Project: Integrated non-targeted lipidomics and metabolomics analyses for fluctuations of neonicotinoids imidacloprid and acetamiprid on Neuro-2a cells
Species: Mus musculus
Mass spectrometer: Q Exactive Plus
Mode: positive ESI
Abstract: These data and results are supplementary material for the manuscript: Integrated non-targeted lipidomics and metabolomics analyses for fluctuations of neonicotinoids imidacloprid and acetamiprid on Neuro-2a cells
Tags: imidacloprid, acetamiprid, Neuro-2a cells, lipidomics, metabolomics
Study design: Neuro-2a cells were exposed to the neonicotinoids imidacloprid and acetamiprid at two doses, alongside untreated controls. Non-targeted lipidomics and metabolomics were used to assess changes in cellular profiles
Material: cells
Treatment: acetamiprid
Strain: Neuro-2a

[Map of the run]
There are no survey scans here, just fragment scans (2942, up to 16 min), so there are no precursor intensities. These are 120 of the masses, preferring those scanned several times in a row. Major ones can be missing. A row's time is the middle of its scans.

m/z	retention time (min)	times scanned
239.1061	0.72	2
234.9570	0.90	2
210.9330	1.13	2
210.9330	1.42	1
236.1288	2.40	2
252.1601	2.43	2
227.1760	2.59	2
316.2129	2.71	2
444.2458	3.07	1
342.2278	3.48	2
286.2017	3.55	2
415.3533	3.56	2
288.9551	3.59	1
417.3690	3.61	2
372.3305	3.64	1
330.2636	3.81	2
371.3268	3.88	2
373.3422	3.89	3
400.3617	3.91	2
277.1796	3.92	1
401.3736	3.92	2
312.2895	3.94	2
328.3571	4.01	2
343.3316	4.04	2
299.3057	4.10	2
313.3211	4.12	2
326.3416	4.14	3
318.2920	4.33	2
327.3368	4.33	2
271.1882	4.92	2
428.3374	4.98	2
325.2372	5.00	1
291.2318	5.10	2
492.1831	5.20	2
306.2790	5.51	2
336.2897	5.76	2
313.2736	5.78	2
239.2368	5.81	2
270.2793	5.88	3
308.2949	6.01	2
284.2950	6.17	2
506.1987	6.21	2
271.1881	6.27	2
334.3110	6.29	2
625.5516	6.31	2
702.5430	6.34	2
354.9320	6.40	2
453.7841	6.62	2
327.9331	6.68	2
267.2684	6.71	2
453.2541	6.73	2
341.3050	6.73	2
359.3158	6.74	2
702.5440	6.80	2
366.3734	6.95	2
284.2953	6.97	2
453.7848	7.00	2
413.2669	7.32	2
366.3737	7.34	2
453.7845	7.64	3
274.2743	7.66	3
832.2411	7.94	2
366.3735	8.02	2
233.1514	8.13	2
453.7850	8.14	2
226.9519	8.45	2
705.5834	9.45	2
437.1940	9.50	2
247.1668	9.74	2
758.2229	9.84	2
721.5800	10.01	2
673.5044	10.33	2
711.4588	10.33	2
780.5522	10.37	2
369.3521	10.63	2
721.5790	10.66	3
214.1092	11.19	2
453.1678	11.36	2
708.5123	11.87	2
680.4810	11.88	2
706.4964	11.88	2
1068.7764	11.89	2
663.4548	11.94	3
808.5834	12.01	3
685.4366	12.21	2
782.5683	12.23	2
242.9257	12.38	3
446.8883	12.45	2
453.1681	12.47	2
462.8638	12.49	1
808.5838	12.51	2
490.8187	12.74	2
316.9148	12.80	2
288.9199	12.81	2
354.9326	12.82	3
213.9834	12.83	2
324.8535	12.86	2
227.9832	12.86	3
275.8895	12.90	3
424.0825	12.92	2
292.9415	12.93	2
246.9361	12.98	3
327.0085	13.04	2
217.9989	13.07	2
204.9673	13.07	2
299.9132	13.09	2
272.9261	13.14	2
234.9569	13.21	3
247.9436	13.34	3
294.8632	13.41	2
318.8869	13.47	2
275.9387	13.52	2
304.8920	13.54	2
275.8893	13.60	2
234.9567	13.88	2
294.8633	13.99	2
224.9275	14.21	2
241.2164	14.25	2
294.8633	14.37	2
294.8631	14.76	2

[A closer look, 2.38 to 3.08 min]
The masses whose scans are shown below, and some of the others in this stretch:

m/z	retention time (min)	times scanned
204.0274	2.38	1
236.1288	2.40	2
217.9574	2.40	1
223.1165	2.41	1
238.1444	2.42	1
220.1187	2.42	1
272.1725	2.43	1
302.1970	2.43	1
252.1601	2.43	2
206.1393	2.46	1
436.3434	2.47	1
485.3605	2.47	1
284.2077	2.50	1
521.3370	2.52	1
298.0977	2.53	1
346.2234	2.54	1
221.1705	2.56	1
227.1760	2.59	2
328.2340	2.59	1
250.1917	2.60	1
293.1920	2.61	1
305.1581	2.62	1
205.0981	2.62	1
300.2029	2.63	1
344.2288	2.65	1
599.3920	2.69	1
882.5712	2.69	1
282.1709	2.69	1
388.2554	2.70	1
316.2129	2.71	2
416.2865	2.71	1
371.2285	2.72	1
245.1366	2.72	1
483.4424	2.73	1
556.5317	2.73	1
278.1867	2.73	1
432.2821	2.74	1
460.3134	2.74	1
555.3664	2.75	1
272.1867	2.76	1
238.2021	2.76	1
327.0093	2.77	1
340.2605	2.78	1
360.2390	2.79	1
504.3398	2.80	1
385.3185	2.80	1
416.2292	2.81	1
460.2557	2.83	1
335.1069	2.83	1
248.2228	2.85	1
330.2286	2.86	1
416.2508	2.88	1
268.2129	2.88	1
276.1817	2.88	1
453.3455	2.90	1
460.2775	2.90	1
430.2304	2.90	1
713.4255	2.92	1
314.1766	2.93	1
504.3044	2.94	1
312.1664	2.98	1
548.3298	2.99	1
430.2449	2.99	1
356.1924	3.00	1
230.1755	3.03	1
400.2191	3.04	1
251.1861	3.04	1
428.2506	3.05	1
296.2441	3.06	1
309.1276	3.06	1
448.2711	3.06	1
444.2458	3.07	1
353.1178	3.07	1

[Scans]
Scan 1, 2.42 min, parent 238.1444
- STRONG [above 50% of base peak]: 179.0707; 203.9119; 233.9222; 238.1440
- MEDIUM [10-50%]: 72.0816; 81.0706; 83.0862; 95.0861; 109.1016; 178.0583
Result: Mass differences fit C3H9N to 179.0707, C5H7NO3 to 109.1016. By mass alone: 109.1016 C8H13+, 95.0861 C7H11+, 83.0862 C6H11+, 81.0706 C6H9+, 72.0816 C4H10N+.

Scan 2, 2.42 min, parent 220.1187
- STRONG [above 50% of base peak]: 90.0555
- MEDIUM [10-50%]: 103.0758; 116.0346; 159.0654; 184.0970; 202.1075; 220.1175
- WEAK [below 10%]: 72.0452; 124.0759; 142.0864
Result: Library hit: pantothenic acid; C9H17NO5; [M+H]+; CC(C)(CO)C(O)C(=O)NCCC(=O)O.
Peaks:
  m/z 72.0452 C3H6NO+
  m/z 90.0555 C3H8NO2+
  m/z 103.0758 C5H11O2+ (*C(O)C(C)(C)CO)
  m/z 116.0346 C4H6NO3+ (*C(=O)NCCC(=O)O)
  m/z 124.0759 C7H10NO+
  m/z 142.0864 C7H12NO2+ loss of C2H6O3
  m/z 184.0970 C9H14NO3+ loss of 2 H2O
  m/z 202.1075 C9H16NO4+ loss of H2O
  m/z 220.1175 precursor

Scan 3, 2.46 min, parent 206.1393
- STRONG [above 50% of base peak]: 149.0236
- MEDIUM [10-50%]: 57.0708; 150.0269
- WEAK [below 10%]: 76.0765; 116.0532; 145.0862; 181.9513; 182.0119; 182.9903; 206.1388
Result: Composition C9H20NO4+; not identified further. Some main peaks are unassigned, so the spectrum may be mixed.

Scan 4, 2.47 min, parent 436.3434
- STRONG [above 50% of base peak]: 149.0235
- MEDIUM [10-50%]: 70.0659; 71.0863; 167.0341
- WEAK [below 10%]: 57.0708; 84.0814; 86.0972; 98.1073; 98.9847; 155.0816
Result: C26H46NO4+; most likely C26H42O4 as [M+NH4]+. No structure assigned. Likely class: Benzene and substituted derivatives.
Peaks:
  m/z 57.0708 C4H9+
  m/z 71.0863 C5H11+
  m/z 149.0235 C8H5O3+
  m/z 167.0341 C8H7O4+

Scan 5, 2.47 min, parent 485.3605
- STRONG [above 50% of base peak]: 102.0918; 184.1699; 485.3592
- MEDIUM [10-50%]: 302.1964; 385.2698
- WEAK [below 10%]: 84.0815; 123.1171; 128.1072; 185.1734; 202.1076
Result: C26H49N2O6+; most likely C26H48N2O6 as [M+H]+. No structure assigned. Likely class: Piperidines.
Peaks:
  m/z 84.0815 C5H10N+
  m/z 102.0918 C5H12NO+
  m/z 123.1171 C9H15+
  m/z 128.1072 C7H14NO+
  m/z 184.1699 C11H22NO+
  m/z 202.1076 C9H16NO4+
  m/z 302.1964 C15H28NO5+
  m/z 385.2698 C20H37N2O5+
  m/z 485.3592 precursor
Ranked candidates for C26H48N2O6 [M+H]+:
  CC1(C)CC(OC(=O)CCC(=O)OC2CC(C)(C)N(CCO)C(C)(C)C2)CC(C)(C)N1CCO (49%)
  CCON1C(C)(C)CC(OC(=O)CCC(=O)OC2CC(C)(C)N(OCC)C(C)(C)C2)CC1(C)C (5%)
  something else (46%)

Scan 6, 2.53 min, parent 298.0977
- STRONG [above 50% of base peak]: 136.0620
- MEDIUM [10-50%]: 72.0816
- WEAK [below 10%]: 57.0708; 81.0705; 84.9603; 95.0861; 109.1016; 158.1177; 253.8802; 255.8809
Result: By mass alone: 109.1016 C8H13+, 95.0861 C7H11+, 72.0816 C4H10N+. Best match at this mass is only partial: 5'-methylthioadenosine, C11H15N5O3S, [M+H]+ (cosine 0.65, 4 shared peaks).

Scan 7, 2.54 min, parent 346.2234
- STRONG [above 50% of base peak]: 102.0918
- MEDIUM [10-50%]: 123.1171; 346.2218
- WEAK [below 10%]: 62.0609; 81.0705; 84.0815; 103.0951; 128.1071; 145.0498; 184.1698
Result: C17H32NO6+; most likely C17H31NO6 as [M+H]+. No structure assigned.
Peaks:
  m/z 62.0609 C2H8NO+
  m/z 102.0918 C5H12NO+
  m/z 123.1171 C9H15+
  m/z 128.1071 C7H14NO+
  m/z 145.0498 C6H9O4+
  m/z 346.2218 precursor
Ranked candidates for C17H31NO6 [M+H]+:
  CC1(C)CC(OC(=O)CCC(=O)OCCO)CC(C)(C)N1CCO (in silico) (16%)
  CC1(C)CC(OCCOC(=O)CCC(=O)O)CC(C)(C)N1CCO (in silico) (5%)
  something else (79%)

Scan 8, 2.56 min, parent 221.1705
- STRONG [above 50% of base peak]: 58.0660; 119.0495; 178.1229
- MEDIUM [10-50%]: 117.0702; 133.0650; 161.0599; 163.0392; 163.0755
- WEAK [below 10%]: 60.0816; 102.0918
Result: By mass alone: 102.0918 C5H12NO+, 60.0816 C3H10N+, 58.0660 C3H8N+.

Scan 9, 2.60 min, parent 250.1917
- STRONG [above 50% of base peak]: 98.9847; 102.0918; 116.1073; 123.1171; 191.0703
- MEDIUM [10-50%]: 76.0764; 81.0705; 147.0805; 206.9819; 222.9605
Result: By mass alone: 123.1171 C9H15+, 116.1073 C6H14NO+, 102.0918 C5H12NO+, 81.0705 C6H9+, 76.0764 C3H10NO+.

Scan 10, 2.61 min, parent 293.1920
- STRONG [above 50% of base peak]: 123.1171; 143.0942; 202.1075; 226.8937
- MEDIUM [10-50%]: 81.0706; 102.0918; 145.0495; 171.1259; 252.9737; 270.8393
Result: By mass alone: 123.1171 C9H15+, 81.0706 C6H9+.

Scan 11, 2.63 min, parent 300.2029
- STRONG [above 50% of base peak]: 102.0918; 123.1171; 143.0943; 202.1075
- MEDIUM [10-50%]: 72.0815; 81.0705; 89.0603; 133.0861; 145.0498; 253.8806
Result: By mass alone: 89.0603 C4H9O2+, 81.0705 C6H9+, 72.0815 C4H10N+. Possible markers: 89.0603 (polyethylene glycol unit).

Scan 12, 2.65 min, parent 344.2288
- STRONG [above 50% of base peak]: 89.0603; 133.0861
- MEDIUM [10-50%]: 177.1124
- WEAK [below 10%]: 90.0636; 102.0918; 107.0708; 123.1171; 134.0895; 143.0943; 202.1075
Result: heptaethylene glycol, OCCOCCOCCOCCOCCOCCOCCO; C14H30O8, [M+NH4]+. No standard was run. Likely class: Organooxygen compounds.
Peaks:
  m/z 89.0603 C4H9O2+ (*CCOCCO)
  m/z 107.0708 C4H11O3+ (*OCCOCCO)
  m/z 123.1171 C9H15+
  m/z 133.0861 C6H13O3+ (*CCOCCOCCO)
  m/z 177.1124 C8H17O4+ (*CCOCCOCCOCCO)
Ranked candidates for C14H30O8 [M+NH4]+:
  heptaethylene glycol, OCCOCCOCCOCCOCCOCCOCCO (93%)
  something else (7%)

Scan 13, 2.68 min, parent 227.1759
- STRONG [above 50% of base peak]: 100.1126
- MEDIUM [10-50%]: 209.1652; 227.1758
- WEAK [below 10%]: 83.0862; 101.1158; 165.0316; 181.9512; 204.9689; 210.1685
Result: Composition C12H23N2O2+; not identified further.
Peaks:
  m/z 100.1126 C6H14N+
  m/z 209.1652 C12H21N2O+ loss of H2O
  m/z 227.1758 precursor

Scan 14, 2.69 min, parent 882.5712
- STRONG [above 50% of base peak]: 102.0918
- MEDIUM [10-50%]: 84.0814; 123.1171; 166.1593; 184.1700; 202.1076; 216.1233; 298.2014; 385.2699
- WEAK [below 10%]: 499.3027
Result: By mass alone: 166.1593 C11H20N+, 123.1171 C9H15+, 102.0918 C5H12NO+, 84.0814 C5H10N+. Possible markers: 84.0814 (lysine or pipecolate immonium).

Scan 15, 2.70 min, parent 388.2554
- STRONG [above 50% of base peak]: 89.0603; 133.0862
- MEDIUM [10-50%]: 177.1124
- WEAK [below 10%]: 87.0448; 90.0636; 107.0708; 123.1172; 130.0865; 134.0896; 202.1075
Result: Octaethylene glycol, OCCOCCOCCOCCOCCOCCOCCOCCO; C16H34O9, [M+NH4]+. No standard was run. Likely class: Organooxygen compounds.
Peaks:
  m/z 89.0603 C4H9O2+ (*CCOCCO)
  m/z 107.0708 C4H11O3+ (*OCCOCCO)
  m/z 123.1172 C9H15+
  m/z 133.0862 C6H13O3+ (*CCOCCOCCO)
  m/z 177.1124 C8H17O4+ (*CCOCCOCCOCCO)
Ranked candidates for C16H34O9 [M+NH4]+:
  Octaethylene glycol, OCCOCCOCCOCCOCCOCCOCCOCCO (90%)
  something else (10%)

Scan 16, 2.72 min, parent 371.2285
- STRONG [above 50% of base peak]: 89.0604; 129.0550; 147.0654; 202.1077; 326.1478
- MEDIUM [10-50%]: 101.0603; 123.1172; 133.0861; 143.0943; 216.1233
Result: By mass alone: 129.0550 C6H9O3+, 123.1172 C9H15+, 101.0603 C5H9O2+, 89.0604 C4H9O2+. Possible markers: 89.0604 (polyethylene glycol unit).

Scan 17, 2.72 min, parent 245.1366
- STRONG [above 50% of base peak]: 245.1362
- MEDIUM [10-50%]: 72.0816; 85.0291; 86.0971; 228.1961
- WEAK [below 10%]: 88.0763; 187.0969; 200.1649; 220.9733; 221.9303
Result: By mass alone: 88.0763 C4H10NO+, 86.0971 C5H12N+, 72.0816 C4H10N+. Possible markers: 86.0971 (leucine or isoleucine immonium).

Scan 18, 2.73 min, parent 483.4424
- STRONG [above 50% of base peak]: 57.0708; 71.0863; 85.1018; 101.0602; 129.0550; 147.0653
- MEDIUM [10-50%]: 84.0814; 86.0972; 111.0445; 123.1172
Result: By mass alone: 129.0550 C6H9O3+, 123.1172 C9H15+, 111.0445 C6H7O2+, 101.0602 C5H9O2+, 86.0972 C5H12N+, 85.1018 C6H13+, 84.0814 C5H10N+, 71.0863 C5H11+, 57.0708 C4H9+. Possible markers: 86.0972 (leucine or isoleucine immonium), 84.0814 (lysine or pipecolate immonium).

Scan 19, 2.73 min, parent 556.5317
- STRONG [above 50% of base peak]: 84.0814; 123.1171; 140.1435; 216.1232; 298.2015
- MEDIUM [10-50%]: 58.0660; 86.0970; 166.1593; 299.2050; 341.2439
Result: Tentative formulas, best first: C34H70NO4+ 0.73. If C34H70NO4+: peaks explained: 166.1593 C11H20N+, 123.1171 C9H15+.

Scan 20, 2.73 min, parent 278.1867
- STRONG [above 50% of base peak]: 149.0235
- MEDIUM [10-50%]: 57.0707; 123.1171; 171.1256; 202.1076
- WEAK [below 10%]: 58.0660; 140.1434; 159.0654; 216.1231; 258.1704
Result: By mass alone: 140.1434 C9H18N+, 123.1171 C9H15+, 58.0660 C3H8N+, 57.0707 C4H9+.

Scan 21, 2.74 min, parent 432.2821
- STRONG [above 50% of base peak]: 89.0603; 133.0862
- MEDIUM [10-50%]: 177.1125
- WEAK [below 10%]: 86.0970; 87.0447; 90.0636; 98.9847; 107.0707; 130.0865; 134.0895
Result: [M+NH4]+ of C18H38O10, probably Nonaethylene glycol, OCCOCCOCCOCCOCCOCCOCCOCCOCCO. Likely class: Organooxygen compounds.
Peaks:
  m/z 87.0447 C4H7O2+
  m/z 89.0603 C4H9O2+ (*CCOCCO)
  m/z 107.0707 C4H11O3+ (*OCCOCCO)
  m/z 133.0862 C6H13O3+ (*CCOCCOCCO)
  m/z 177.1125 C8H17O4+ (*CCOCCOCCOCCO)
Ranked candidates for C18H38O10 [M+NH4]+:
  Nonaethylene glycol, OCCOCCOCCOCCOCCOCCOCCOCCOCCO (86%)
  something else (14%)

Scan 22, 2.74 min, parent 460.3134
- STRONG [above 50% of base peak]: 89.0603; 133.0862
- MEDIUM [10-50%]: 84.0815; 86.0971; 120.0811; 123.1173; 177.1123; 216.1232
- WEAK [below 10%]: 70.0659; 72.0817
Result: Best ion formula, uncertain: C20H46NO10+. Likely class: Organooxygen compounds.
Peaks:
  m/z 89.0603 C4H9O2+
  m/z 123.1173 C9H15+
  m/z 133.0862 C6H13O3+
  m/z 177.1123 C8H17O4+
  m/z 216.1232 C10H18NO4+

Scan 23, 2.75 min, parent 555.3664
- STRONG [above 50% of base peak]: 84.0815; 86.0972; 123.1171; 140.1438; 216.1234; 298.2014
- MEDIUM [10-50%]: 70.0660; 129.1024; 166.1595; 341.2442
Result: Best ion formula, uncertain: C29H51N2O8+.
Peaks:
  m/z 70.0660 C4H8N+
  m/z 84.0815 C5H10N+
  m/z 86.0972 C5H12N+
  m/z 123.1171 C9H15+
  m/z 129.1024 C6H13N2O+
  m/z 140.1438 C9H18N+
  m/z 166.1595 C11H20N+
  m/z 216.1234 C10H18NO4+
  m/z 298.2014 C16H28NO4+
  m/z 341.2442 C18H33N2O4+

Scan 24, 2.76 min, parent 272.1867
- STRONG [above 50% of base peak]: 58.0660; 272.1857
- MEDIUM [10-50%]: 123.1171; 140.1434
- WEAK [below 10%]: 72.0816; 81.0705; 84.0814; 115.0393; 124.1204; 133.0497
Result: C14H26NO4+; most likely C14H25NO4 as [M+H]+. No structure assigned. Likely class: Fatty Acyls.
Peaks:
  m/z 58.0660 C3H8N+
  m/z 72.0816 C4H10N+
  m/z 81.0705 C6H9+
  m/z 84.0814 C5H10N+
  m/z 115.0393 C5H7O3+
  m/z 123.1171 C9H15+
  m/z 133.0497 C5H9O4+
  m/z 140.1434 C9H18N+
  m/z 272.1857 precursor
Ranked candidates for C14H25NO4 [M+H]+:
  COC(=O)CCC(=O)OC1CC(C)(C)NC(C)(C)C1 (25%)
  CC1(C)CC(OC(=O)CCCC(=O)O)CC(C)(C)N1 (23%)
  CC(CC(=O)OC1CC(C)(C)NC(C)(C)C1)C(=O)O (4%)
  something else (48%)

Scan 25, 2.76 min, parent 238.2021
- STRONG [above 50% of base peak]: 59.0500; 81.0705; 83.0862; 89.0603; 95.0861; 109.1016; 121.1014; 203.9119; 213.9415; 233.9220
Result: Unassigned.

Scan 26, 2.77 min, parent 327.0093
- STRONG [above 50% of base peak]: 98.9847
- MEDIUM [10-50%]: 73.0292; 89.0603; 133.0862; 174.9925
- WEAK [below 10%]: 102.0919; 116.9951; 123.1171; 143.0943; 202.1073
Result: Composition C9H19Cl3O4P+; not identified further.

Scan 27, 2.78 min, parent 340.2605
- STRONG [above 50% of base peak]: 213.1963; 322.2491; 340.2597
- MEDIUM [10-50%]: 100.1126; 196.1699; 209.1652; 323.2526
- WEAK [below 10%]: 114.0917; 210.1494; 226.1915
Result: C18H34N3O3+; most likely C18H33N3O3 as [M+H]+. No structure assigned.
Peaks:
  m/z 100.1126 C6H14N+
  m/z 114.0917 C6H12NO+
  m/z 196.1699 C12H22NO+
  m/z 209.1652 C12H21N2O+
  m/z 210.1494 C12H20NO2+
  m/z 213.1963 C12H25N2O+
  m/z 226.1915 C12H24N3O+
  m/z 322.2491 C18H32N3O2+ loss of H2O
  m/z 340.2597 precursor
Ranked candidates for C18H33N3O3 [M+H]+:
  O=C1CCCCCNC(=O)CCCCC(=O)NCCCCCCN1 (in silico) (17%)
  O=C1CCCCCNC(=O)CCCCCNC(=O)CCCCCN1 (12%)
  something else (71%)

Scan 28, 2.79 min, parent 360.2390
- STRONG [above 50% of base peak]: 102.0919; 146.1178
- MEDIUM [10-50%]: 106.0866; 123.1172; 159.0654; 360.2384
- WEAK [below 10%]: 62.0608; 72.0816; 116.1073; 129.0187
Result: C18H34NO6+; most likely C18H33NO6 as [M+H]+. No structure assigned.
Peaks:
  m/z 62.0608 C2H8NO+
  m/z 72.0816 C4H10N+
  m/z 102.0919 C5H12NO+
  m/z 106.0866 C4H12NO2+
  m/z 116.1073 C6H14NO+
  m/z 123.1172 C9H15+
  m/z 129.0187 C5H5O4+
  m/z 146.1178 C7H16NO2+
  m/z 159.0654 C7H11O4+
  m/z 360.2384 precursor
Ranked candidates for C18H33NO6 [M+H]+:
  COC(=O)CCC(=O)OC1CC(C)(C)N(OCC(C)(C)O)C(C)(C)C1 (4%)
  CC(C)(O)CON1C(C)(C)CC(OC(=O)CCCC(=O)O)CC1(C)C (3%)
  CC1(C)CC(O)CC(C)(C)N1CCOCCOC(=O)CCCC(=O)O (in silico) (3%)
  something else (90%)

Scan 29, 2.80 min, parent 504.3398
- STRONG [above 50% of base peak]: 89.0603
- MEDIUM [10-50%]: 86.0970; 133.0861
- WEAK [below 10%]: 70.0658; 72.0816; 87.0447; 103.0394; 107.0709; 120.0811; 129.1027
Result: C22H50NO11+; most likely C22H46O11 as [M+NH4]+. No structure assigned. Likely class: Organooxygen compounds.
Peaks:
  m/z 87.0447 C4H7O2+
  m/z 89.0603 C4H9O2+
  m/z 103.0394 C4H7O3+
  m/z 107.0709 C4H11O3+
  m/z 133.0861 C6H13O3+
Ranked candidates for C22H46O11 [M+NH4]+:
  CCOCCOCCOCCOCCOCCOCCOCCOCCOCCOCCO (10%)
  OCCOCCOCCOCCOCCCCOCCOCCOCCOCCOCCO (7%)
  something else (83%)

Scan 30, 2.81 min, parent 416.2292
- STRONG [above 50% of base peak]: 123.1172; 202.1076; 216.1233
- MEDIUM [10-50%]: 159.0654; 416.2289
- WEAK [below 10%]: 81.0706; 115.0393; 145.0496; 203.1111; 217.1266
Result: C20H34NO8+; most likely C20H33NO8 as [M+H]+. No structure assigned.
Peaks:
  m/z 81.0706 C6H9+
  m/z 115.0393 C5H7O3+
  m/z 123.1172 C9H15+
  m/z 145.0496 C6H9O4+
  m/z 159.0654 C7H11O4+
  m/z 202.1076 C9H16NO4+
  m/z 216.1233 C10H18NO4+
  m/z 416.2289 precursor

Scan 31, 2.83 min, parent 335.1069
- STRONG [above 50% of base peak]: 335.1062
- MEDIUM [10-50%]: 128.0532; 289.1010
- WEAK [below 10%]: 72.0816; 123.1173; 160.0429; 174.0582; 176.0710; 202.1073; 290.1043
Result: Tentative: Penicillin G (C16H18N2O4S, [M+H]+), CC1(C)SC2C(NC(=O)Cc3ccccc3)C(=O)N2C1C(=O)O, or a close isomer.
Peaks:
  m/z 128.0532 C6H10NS+
  m/z 160.0429 C6H10NO2S+
  m/z 174.0582 C7H12NO2S+
  m/z 176.0710 C10H10NO2+
  m/z 289.1010 C15H17N2O2S+ loss of CH2O2
  m/z 335.1062 precursor

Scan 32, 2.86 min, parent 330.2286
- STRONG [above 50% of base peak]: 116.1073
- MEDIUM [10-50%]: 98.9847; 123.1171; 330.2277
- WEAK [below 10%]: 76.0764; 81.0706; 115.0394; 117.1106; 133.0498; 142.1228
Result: C17H32NO5+; most likely C17H31NO5 as [M+H]+. No structure assigned. Likely class: Fatty Acyls.
Peaks:
  m/z 76.0764 C3H10NO+
  m/z 115.0394 C5H7O3+
  m/z 116.1073 C6H14NO+
  m/z 123.1171 C9H15+
  m/z 142.1228 C8H16NO+
  m/z 330.2277 precursor
Ranked candidates for C17H31NO5 [M+H]+:
  COCCN1C(C)(C)CC(OC(=O)CCCC(=O)O)CC1(C)C (in silico) (9%)
  COCCN1C(C)(C)CC(OC(=O)CCC(=O)OC)CC1(C)C (in silico) (6%)
  something else (85%)

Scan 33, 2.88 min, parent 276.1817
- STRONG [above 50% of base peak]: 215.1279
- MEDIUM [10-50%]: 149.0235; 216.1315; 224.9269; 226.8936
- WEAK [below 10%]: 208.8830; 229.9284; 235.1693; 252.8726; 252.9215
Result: Tentative formulas, best first: C13H26NO5+ 0.13.

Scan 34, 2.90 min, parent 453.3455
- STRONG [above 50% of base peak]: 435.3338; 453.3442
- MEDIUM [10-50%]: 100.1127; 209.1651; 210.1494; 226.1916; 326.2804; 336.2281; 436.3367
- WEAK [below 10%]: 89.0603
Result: Composition C24H45N4O4+; not identified further. Likely class: Lactams.
Peaks:
  m/z 100.1127 C6H14N+
  m/z 209.1651 C12H21N2O+
  m/z 210.1494 C12H20NO2+
  m/z 226.1916 C12H24N3O+
  m/z 326.2804 C18H36N3O2+
  m/z 336.2281 C18H30N3O3+
  m/z 435.3338 C24H43N4O3+ loss of H2O
  m/z 453.3442 precursor

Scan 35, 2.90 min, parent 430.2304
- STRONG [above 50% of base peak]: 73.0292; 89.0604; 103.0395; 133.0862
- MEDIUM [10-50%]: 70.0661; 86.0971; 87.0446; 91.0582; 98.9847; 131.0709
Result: By mass alone: 133.0862 C6H13O3+, 131.0709 C6H11O3+, 103.0395 C4H7O3+, 89.0604 C4H9O2+, 87.0446 C4H7O2+, 86.0971 C5H12N+, 73.0292 C3H5O2+, 70.0661 C4H8N+. Possible markers: 133.0862 (polyethylene glycol unit), 89.0604 (polyethylene glycol unit), 86.0971 (leucine or isoleucine immonium).

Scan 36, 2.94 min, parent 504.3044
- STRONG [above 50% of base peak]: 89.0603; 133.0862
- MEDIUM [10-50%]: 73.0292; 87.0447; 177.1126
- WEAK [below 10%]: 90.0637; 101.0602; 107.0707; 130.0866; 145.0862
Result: C21H46NO12+; most likely C21H42O12 as [M+NH4]+. No structure assigned. Likely class: Carboxylic acids and derivatives.
Peaks:
  m/z 73.0292 C3H5O2+
  m/z 87.0447 C4H7O2+
  m/z 89.0603 C4H9O2+
  m/z 101.0602 C5H9O2+
  m/z 107.0707 C4H11O3+
  m/z 133.0862 C6H13O3+
  m/z 145.0862 C7H13O3+
  m/z 177.1126 C8H17O4+

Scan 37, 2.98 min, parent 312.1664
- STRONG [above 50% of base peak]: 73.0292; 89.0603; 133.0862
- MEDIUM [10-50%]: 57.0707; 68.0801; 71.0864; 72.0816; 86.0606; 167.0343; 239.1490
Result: By mass alone: 89.0603 C4H9O2+, 86.0606 C4H8NO+, 73.0292 C3H5O2+, 72.0816 C4H10N+, 71.0864 C5H11+, 57.0707 C4H9+. Possible markers: 89.0603 (polyethylene glycol unit). Tentative formulas, best first: C12H26NO8+ 0.39.

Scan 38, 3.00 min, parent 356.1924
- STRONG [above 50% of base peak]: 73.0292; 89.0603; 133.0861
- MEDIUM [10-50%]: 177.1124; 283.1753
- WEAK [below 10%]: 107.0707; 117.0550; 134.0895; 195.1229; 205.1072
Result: C14H30NO9+; most likely C14H26O9 as [M+NH4]+. No structure assigned.
Peaks:
  m/z 73.0292 C3H5O2+
  m/z 89.0603 C4H9O2+
  m/z 107.0707 C4H11O3+
  m/z 117.0550 C5H9O3+
  m/z 133.0861 C6H13O3+
  m/z 177.1124 C8H17O4+
  m/z 283.1753 C12H27O7+ loss of C2H3NO2
Ranked candidates for C14H26O9 [M+NH4]+:
  O=C(O)CCOCCOCCOCCOCCOCCC(=O)O (34%)
  O=COCCOCCOCCOCCOCCOCCOC=O (in silico) (6%)
  something else (60%)

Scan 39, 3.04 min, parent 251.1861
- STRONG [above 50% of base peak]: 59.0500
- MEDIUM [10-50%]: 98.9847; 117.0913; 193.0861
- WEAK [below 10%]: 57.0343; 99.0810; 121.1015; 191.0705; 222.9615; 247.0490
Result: Tentatively Tetrapropylene glycol, CC(O)COC(C)COC(C)COC(C)CO (C12H26O5, [M+H]+). Likely class: Organooxygen compounds.
Peaks:
  m/z 57.0343 C3H5O+
  m/z 59.0500 C3H7O+
  m/z 117.0913 C6H13O2+
Ranked candidates for C12H26O5 [M+H]+:
  Tetrapropylene glycol, CC(O)COC(C)COC(C)COC(C)CO (50%)
  CC(O)COC(C)COCC(C)OCC(C)O (4%)
  something else (46%)

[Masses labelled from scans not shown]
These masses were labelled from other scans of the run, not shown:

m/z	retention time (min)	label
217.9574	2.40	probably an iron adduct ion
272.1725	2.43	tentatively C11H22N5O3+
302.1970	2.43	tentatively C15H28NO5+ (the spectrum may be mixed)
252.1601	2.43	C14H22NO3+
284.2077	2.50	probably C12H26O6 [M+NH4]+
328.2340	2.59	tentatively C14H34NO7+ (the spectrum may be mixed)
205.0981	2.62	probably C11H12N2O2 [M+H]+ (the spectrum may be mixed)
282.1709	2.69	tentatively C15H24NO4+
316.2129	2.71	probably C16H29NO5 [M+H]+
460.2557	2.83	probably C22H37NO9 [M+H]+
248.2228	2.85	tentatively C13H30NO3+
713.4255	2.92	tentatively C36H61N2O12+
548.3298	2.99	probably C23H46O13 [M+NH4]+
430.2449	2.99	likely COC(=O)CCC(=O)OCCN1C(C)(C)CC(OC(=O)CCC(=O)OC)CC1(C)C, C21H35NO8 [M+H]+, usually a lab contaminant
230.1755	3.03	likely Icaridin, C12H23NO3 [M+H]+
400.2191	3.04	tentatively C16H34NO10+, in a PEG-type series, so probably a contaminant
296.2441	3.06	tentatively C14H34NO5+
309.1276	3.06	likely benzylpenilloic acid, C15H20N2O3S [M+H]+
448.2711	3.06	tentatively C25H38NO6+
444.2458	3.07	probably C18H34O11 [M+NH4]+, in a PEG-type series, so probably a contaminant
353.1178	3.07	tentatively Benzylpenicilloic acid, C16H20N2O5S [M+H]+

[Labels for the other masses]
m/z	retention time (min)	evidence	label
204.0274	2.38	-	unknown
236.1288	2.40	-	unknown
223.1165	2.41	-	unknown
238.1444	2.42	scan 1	unknown
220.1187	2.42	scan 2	putatively pantothenic acid, C9H17NO5 [M+H]+
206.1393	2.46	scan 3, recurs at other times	probably C9H20NO4+ (the spectrum may be mixed) (perhaps background, or a peak's tail)
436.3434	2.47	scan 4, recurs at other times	probably C26H42O4 [M+NH4]+ (perhaps background, or a peak's tail)
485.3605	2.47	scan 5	probably C26H48N2O6 [M+H]+
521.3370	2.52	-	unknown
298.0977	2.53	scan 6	unknown
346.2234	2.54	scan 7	probably C17H31NO6 [M+H]+
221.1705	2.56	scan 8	unknown
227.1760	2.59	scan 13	C12H23N2O2+
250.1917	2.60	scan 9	unknown
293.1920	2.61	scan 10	unknown
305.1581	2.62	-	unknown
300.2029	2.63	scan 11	unknown
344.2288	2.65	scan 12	heptaethylene glycol, C14H30O8 [M+NH4]+, usually a lab contaminant
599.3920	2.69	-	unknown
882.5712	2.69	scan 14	unknown
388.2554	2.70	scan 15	Octaethylene glycol, C16H34O9 [M+NH4]+, usually a lab contaminant
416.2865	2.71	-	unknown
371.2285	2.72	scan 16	unknown
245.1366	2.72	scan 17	unknown
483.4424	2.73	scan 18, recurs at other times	unknown (perhaps background, or a peak's tail)
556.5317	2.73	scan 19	unknown
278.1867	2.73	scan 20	unknown
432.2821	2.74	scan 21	likely Nonaethylene glycol, C18H38O10 [M+NH4]+, usually a lab contaminant
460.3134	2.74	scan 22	tentatively C20H46NO10+
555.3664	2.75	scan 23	tentatively C29H51N2O8+
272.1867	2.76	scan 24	probably C14H25NO4 [M+H]+
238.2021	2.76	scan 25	unknown
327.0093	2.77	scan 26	probably C9H19Cl3O4P+
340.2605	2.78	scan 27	probably C18H33N3O3 [M+H]+
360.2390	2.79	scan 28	probably C18H33NO6 [M+H]+
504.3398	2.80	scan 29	probably C22H46O11 [M+NH4]+
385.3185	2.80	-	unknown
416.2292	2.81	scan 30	probably C20H33NO8 [M+H]+
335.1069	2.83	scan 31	tentatively Penicillin G or an isomer, C16H18N2O4S [M+H]+
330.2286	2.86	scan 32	probably C17H31NO5 [M+H]+
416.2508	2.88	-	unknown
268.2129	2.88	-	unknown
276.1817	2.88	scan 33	unknown
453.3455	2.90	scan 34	C24H45N4O4+
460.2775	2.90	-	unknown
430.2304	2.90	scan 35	unknown
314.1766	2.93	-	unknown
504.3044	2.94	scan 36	probably C21H42O12 [M+NH4]+
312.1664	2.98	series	probably an ethoxylated polymer, one of a series with steps of C2H4O
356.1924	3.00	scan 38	probably C14H26O9 [M+NH4]+, in a PEG-type series, so probably a contaminant
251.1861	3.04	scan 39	tentatively Tetrapropylene glycol, C12H26O5 [M+H]+, usually a lab contaminant
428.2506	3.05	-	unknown